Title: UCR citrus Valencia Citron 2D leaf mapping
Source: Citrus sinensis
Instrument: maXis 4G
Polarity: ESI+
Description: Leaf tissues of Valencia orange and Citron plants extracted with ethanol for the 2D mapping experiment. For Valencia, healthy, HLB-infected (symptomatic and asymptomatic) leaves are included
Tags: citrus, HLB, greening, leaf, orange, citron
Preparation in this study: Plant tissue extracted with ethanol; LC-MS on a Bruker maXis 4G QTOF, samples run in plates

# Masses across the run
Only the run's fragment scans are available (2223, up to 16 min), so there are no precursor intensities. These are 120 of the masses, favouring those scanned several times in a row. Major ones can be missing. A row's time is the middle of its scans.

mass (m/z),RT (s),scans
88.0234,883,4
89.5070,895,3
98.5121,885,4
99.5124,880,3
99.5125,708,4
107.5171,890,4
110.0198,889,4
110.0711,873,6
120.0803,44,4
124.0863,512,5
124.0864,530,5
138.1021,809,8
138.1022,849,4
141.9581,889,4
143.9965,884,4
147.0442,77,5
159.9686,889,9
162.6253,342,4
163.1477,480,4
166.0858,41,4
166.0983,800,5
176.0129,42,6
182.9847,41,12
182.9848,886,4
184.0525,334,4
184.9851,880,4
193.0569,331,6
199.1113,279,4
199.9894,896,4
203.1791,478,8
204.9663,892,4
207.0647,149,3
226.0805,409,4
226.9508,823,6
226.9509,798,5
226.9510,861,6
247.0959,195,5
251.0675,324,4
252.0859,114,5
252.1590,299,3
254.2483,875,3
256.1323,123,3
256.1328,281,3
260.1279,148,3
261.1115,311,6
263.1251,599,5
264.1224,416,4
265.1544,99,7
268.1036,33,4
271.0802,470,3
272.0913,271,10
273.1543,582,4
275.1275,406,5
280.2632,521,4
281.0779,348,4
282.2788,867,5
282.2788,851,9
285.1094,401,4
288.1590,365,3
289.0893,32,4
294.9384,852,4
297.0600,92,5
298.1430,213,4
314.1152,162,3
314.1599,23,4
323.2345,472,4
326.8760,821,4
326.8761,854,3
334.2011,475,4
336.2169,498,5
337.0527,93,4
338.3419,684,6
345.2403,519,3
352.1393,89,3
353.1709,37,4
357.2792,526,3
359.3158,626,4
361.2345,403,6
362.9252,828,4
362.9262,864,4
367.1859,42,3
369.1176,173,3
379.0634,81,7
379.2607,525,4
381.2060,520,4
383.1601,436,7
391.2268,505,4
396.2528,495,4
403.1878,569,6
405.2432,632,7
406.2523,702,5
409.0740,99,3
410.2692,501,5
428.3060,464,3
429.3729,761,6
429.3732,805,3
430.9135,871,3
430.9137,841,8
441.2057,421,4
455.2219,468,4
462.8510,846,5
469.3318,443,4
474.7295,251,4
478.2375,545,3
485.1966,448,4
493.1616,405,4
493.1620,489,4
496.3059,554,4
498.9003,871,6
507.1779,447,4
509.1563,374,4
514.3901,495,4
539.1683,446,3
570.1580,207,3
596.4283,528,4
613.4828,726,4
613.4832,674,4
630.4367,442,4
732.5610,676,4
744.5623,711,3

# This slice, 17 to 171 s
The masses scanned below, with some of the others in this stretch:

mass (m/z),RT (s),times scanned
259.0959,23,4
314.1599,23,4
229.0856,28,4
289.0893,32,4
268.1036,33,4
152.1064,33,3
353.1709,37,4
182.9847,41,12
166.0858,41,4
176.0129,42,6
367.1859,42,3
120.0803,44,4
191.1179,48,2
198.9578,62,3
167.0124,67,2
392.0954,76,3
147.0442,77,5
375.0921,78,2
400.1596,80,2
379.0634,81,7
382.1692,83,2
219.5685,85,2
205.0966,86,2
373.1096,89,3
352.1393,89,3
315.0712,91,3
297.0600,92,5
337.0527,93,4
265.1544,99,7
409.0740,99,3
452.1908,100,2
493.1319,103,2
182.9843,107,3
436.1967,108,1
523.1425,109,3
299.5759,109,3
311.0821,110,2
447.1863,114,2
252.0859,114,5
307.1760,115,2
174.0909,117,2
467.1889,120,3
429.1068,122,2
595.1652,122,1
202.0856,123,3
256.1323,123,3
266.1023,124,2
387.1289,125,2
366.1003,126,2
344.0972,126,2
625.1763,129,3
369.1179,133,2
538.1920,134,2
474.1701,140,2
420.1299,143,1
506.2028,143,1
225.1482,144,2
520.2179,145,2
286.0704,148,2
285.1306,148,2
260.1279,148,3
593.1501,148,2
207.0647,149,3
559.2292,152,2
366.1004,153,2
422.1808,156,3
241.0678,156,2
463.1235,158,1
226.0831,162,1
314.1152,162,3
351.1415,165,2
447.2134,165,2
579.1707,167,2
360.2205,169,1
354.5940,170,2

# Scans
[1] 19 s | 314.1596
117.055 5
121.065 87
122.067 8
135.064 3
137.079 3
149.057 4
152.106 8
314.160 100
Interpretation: The ion is C15H24NO6+. This scan alone may not settle the call. (p = 0.95).
Fragment ions:
- 117.055 C5H9O3+ (loss of C10H15NO3)
- 121.065 C8H9O+ (loss of C7H15NO5)
- 314.160 C15H24NO6+ (precursor)

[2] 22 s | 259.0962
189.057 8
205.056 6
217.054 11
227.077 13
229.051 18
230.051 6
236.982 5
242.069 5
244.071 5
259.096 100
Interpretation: Best ion formula, uncertain: C15H15O4+.

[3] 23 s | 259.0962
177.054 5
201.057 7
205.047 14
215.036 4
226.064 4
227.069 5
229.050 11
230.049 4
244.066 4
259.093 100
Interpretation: Neutral losses: CH4O to 227.069.

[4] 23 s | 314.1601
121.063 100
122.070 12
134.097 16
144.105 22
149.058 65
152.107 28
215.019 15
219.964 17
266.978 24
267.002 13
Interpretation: Neutral losses: C6H10O5 to 152.107, C6H12O6 to 134.097. Low-mass fragments fit 152.107 C9H14NO+, 134.097 C9H12N+.

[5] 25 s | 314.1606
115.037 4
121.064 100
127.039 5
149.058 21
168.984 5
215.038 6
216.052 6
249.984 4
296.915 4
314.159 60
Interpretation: Best ion formula, uncertain: C15H24NO6+. This scan alone may not settle the call. (p = 0.77).
Fragment ions:
- 121.064 C8H9O+ (loss of C7H15NO5)
- 127.039 C6H7O3+ (loss of C9H17NO3)
- 314.159 C15H24NO6+ (precursor)

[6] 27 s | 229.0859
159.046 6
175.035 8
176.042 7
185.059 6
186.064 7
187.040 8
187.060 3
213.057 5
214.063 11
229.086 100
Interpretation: The ion is C14H13O3+.

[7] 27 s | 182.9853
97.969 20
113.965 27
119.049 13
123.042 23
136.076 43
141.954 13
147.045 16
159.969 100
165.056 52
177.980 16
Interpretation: Reads as inorganic or metal-containing ion. (p = 0.80)

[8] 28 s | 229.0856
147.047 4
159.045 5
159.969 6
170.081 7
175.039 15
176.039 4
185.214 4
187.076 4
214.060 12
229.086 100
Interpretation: Best ion formula, uncertain: C14H13O3+.

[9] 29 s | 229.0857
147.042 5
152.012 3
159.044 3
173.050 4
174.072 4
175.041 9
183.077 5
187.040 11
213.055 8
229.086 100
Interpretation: The ion is C14H13O3+.

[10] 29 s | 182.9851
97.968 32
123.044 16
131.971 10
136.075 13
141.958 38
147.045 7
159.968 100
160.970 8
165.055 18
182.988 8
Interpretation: Reads as inorganic or metal-containing ion. (p = 0.80)

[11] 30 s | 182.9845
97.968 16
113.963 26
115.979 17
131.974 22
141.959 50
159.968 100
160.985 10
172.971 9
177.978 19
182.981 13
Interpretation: Reads as inorganic or metal-containing ion. (p = 0.80)

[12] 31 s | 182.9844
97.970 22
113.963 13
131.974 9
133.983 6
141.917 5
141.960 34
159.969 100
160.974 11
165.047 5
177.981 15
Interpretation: Reads as inorganic or metal-containing ion. (p = 0.80)

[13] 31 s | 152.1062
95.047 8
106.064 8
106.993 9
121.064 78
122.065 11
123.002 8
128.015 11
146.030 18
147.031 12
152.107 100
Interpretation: Likely formula C9H13NO ([M+H]+, ion C9H14NO+). This scan alone may not settle the call. (p = 0.87).
Chance of each structure for C9H13NO [M+H]+:
- N-Methyltyramine, CNCCc1ccc(O)cc1: 0.14
- CNCc1ccc(OC)cc1: 0.05
- other: 0.81
Fragment ions:
- 106.064 C7H8N+ (loss of C2H6O)
- 121.064 C8H9O+ (loss of CH5N)
- 152.107 C9H14NO+ (precursor)

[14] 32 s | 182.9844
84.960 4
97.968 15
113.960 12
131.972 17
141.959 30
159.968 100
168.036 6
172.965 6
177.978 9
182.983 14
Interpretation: Reads as inorganic or metal-containing ion. (p = 0.80)

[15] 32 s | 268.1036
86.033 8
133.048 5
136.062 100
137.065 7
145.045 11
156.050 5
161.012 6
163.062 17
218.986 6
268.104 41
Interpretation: Likely formula C10H13N5O4 ([M+H]+, ion C10H14N5O4+). (p = 0.87). Class: Purine nucleosides.
Chance of each structure for C10H13N5O4 [M+H]+:
- Adenosine, Nc1ncnc2c1ncn2C1OC(CO)C(O)C1O: 0.25
- 2-(hydroxymethyl)-5-(2-imino-1H-purin-9-yl)oxolane-3,4-diol, N=c1nc2c(c[nH]1)ncn2C1OC(CO)C(O)C1O: 0.04
- other: 0.71
Fragment ions:
- 136.062 C5H6N5+ (loss of C5H8O4)
- 268.104 C10H14N5O4+ (precursor)

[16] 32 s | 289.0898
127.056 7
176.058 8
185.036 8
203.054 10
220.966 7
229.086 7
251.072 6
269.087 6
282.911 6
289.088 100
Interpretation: The ion is C10H18NaO8+. This scan alone may not settle the call.

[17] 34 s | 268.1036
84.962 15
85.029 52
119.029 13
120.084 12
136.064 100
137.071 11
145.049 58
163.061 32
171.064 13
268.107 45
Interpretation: The ion is C10H14N5O4+. This scan alone may not settle the call. (p = 0.97).
Fragment ions:
- 85.029 C4H5O2+ (loss of C6H9N5O2)
- 137.071 C7H9N2O+ (loss of C3H5N3O3)
- 145.049 C6H9O4+ (loss of C4H5N5)
- 163.061 C7H7N4O+ (loss of C3H7NO3)

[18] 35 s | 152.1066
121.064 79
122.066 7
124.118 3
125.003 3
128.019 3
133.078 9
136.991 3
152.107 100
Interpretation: The ion is C9H14NO+. This scan alone may not settle the call. (p = 0.98).
Fragment ions:
- 121.064 C8H9O+ (loss of CH5N)
- 152.107 C9H14NO+ (precursor)

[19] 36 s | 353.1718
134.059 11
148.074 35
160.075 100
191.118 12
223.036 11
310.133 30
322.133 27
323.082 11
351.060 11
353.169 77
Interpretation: Best ion formula, uncertain: C17H25N2O6+. This scan alone may not settle the call. (p = 0.58).
Chance of each structure for C17H24N2O6 [M+H]+:
- CNCCc1c[nH]c2ccc(OC3OC(CO)C(O)C(O)C3O)cc12: 0.11
- other: 0.89
Fragment ions:
- 134.059 C8H8NO+
- 148.074 C9H10NO+
- 160.075 C10H10NO+ (loss of C7H15NO5)
- 191.118 C11H15N2O+ (loss of C6H10O5)
- 353.169 C17H25N2O6+ (precursor)

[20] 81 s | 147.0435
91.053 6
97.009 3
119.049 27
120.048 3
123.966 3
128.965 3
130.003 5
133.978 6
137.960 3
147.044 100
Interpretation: The ion is C9H7O2+. (p = 0.98).
Fragment ions:
- 91.053 C7H7+ (loss of C2O2)
- 119.049 C8H7O+ (loss of CO)
- 147.044 C9H7O2+ (precursor)

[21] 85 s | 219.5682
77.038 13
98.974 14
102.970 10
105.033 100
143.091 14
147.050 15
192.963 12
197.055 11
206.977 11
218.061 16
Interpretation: No annotation.

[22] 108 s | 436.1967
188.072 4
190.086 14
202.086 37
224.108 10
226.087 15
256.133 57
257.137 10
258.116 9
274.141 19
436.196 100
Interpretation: Likely formula C22H29NO8 ([M+H]+, ion C22H30NO8+). (p = 0.92). Class: Quinolines and derivatives.
Fragment ions:
- 190.086 C11H12NO2+
- 202.086 C12H12NO2+
- 256.133 C16H18NO2+ (loss of C6H12O6)
- 436.196 C22H30NO8+ (precursor)

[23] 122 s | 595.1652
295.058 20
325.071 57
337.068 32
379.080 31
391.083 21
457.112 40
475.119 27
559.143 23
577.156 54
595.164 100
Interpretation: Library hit: Vicenin 2; C27H30O15; [M+H]+; O=c1cc(-c2ccc(O)cc2)oc2c(C3OC(CO)C(O)C(O)C3O)c(O)c(C3OC(CO)C(O)C(O)C3O)c(O)c12. Alternative with the same formula: 5,7-dihydroxy-3-(4-hydroxyphenyl)-6,8-bis[3,4,5-trihydroxy-6-(hydroxymethyl)oxan-2-yl]chromen-4-one (O=c1c(-c2ccc(O)cc2)coc2c(C3OC(CO)C(O)C(O)C3O)c(O)c(C3OC(CO)C(O)C(O)C3O)c(O)c12). (Phenylpropanoids and polyketides > Flavonoids).
Fragment ions:
- 295.058 C17H11O5+
- 325.071 C18H13O6+
- 337.068 C19H13O6+
- 457.112 C23H21O10+ (loss of C4H10O5)
- 475.119 C23H23O11+ (loss of C4H8O4)
- 559.143 C27H27O13+ (loss of 2 H2O)
- 577.156 C27H29O14+ (loss of H2O)
- 595.164 C27H31O15+ (precursor)

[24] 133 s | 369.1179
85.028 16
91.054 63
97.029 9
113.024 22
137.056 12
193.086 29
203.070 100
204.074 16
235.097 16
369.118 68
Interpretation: The ion is C17H21O9+. (p = 0.95).
Fragment ions:
- 85.028 C4H5O2+
- 91.054 C7H7+
- 97.029 C5H5O2+
- 113.024 C5H5O3+
- 193.086 C11H13O3+ (loss of C6H8O6)
- 203.070 C12H11O3+ (loss of C5H10O6)
- 235.097 C13H15O4+ (loss of C4H6O5)
- 369.118 C17H21O9+ (precursor)

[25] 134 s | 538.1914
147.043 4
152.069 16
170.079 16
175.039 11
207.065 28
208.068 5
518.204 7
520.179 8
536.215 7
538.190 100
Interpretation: Likely formula C25H31NO12 ([M+H]+, ion C25H32NO12+). (p = 0.96).
Chance of each structure for C25H31NO12 [M+H]+:
- COc1cc(C=CC(=O)OCC2OC(OCc3cnc(C)c(O)c3CO)C(O)C(O)C2O)cc(OC)c1O (in silico): 0.18
- other: 0.82
Fragment ions:
- 147.043 C9H7O2+
- 152.069 C8H10NO2+
- 175.039 C10H7O3+
- 207.065 C11H11O4+
- 520.179 C25H30NO11+ (loss of H2O)
- 538.190 C25H32NO12+ (precursor)

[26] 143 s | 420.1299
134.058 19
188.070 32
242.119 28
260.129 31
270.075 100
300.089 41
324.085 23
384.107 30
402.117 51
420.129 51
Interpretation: Neutral losses: H2O to 402.117, 2 H2O to 384.107.

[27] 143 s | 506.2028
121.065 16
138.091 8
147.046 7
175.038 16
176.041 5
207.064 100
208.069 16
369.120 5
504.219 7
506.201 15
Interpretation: The ion is C25H32NO10+. (p = 0.98).
Fragment ions:
- 121.065 C8H9O+
- 138.091 C8H12NO+
- 175.038 C10H7O3+
- 207.064 C11H11O4+
- 506.201 C25H32NO10+ (precursor)

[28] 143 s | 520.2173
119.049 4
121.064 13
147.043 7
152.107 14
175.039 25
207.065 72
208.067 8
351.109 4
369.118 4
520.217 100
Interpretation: Likely formula C26H33NO10 ([M+H]+, ion C26H34NO10+). (p = 0.99). Class: Cinnamic acids and derivatives.
Chance of each structure for C26H33NO10 [M+H]+:
- CNCCc1ccc(OC2OC(COC(=O)C=Cc3cc(OC)c(O)c(OC)c3)C(O)C(O)C2O)cc1 (in silico): 0.21
- other: 0.79
Fragment ions:
- 119.049 C8H7O+
- 121.064 C8H9O+
- 147.043 C9H7O2+
- 152.107 C9H14NO+
- 175.039 C10H7O3+
- 207.065 C11H11O4+
- 369.118 C17H21O9+ (loss of C9H13NO)
- 520.217 C26H34NO10+ (precursor)

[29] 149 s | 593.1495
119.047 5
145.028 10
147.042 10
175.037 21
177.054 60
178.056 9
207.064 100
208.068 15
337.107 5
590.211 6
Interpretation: Likely formula C27H28O15 ([M+H]+, ion C27H29O15+). (p = 0.95). Class: Organooxygen compounds.
Fragment ions:
- 145.028 C9H5O2+
- 175.037 C10H7O3+
- 177.054 C10H9O3+
- 207.064 C11H11O4+
- 337.107 C20H17O5+

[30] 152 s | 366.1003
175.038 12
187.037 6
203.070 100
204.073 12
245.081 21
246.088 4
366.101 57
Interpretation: The ion is C17H20NO6S+. (p = 0.98). Class: Coumarins and derivatives.
Fragment ions:
- 175.038 C10H7O3+ (loss of C7H13NO3S)
- 187.037 C11H7O3+ (loss of C6H13NO3S)
- 203.070 C12H11O3+ (loss of C5H9NO3S)
- 245.081 C14H13O4+ (loss of C3H7NO2S)
- 366.101 C17H20NO6S+ (precursor)

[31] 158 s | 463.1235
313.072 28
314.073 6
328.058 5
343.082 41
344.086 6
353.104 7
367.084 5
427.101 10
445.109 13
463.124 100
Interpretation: The ion is C22H23O11+. (p = 1.00). Class: Flavonoids.
Fragment ions:
- 313.072 C17H13O6+ (loss of C5H10O5)
- 328.058 C17H12O7+•
- 343.082 C18H15O7+ (loss of C4H8O4)
- 427.101 C22H19O9+ (loss of 2 H2O)
- 445.109 C22H21O10+ (loss of H2O)
- 463.124 C22H23O11+ (precursor)

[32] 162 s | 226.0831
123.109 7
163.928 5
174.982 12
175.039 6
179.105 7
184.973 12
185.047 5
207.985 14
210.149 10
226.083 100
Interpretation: Best ion formula, uncertain: C12H13NNaO2+. This ion alone may not settle the call.

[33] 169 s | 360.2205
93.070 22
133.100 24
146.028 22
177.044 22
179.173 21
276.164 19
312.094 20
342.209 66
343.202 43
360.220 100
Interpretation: Neutral losses: H2O to 342.209. Low-mass fragments fit 93.070 C7H9+.

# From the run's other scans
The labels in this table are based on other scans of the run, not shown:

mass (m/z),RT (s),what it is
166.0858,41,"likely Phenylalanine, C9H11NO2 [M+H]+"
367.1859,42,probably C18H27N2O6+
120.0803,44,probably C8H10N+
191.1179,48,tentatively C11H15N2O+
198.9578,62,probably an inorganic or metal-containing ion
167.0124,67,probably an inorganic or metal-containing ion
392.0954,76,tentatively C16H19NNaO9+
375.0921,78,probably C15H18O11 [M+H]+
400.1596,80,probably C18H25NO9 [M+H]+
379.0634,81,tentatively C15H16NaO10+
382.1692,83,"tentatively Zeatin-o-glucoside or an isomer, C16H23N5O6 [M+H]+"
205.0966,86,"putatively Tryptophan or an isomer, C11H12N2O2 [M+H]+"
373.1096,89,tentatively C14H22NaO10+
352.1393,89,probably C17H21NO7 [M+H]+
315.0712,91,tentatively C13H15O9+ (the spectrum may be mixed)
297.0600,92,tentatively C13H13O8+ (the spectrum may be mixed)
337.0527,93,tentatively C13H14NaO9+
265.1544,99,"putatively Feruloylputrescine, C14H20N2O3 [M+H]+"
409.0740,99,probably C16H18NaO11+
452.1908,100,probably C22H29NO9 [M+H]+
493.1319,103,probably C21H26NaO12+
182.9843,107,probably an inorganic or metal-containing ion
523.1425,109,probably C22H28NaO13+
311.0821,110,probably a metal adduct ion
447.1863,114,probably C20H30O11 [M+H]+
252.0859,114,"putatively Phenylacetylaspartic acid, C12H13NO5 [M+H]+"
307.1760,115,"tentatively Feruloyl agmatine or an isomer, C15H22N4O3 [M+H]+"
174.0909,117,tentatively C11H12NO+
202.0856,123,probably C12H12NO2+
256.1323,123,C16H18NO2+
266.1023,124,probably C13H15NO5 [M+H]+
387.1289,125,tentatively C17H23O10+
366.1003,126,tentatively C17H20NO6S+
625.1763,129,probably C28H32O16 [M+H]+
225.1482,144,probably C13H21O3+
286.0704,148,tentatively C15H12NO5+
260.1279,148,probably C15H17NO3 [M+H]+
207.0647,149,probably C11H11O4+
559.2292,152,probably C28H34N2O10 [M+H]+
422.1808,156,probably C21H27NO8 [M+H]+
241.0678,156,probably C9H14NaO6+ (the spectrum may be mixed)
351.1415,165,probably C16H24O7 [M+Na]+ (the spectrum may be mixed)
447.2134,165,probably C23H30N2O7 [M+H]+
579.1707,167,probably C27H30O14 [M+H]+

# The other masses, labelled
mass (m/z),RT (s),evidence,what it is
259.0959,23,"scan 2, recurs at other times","tentatively C15H15O4+ (perhaps background, or a peak's tail)"
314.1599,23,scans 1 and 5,probably C15H24NO6+
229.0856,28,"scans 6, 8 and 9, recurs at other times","probably C14H13O3+ (perhaps background, or a peak's tail)"
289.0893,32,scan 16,probably C10H18NaO8+
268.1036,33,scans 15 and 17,probably C10H13N5O4 [M+H]+
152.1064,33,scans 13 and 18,probably C9H13NO [M+H]+
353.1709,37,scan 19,tentatively C17H25N2O6+
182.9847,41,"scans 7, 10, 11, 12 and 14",probably an inorganic or metal-containing ion
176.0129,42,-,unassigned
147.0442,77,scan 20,C9H7O2+
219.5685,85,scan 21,unassigned
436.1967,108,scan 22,probably C22H29NO8 [M+H]+
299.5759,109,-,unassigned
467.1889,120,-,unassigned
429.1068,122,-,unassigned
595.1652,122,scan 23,"putatively Vicenin 2 or an isomer, C27H30O15 [M+H]+"
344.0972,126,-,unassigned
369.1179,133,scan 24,C17H21O9+
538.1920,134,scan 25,probably C25H31NO12 [M+H]+
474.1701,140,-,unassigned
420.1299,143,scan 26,unassigned
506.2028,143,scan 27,C25H32NO10+
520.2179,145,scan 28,probably C26H33NO10 [M+H]+
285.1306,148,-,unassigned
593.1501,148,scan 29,probably C27H28O15 [M+H]+
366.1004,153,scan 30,C17H20NO6S+
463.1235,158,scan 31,C22H23O11+
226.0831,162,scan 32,tentatively C12H13NNaO2+
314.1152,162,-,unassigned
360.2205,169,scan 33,unassigned
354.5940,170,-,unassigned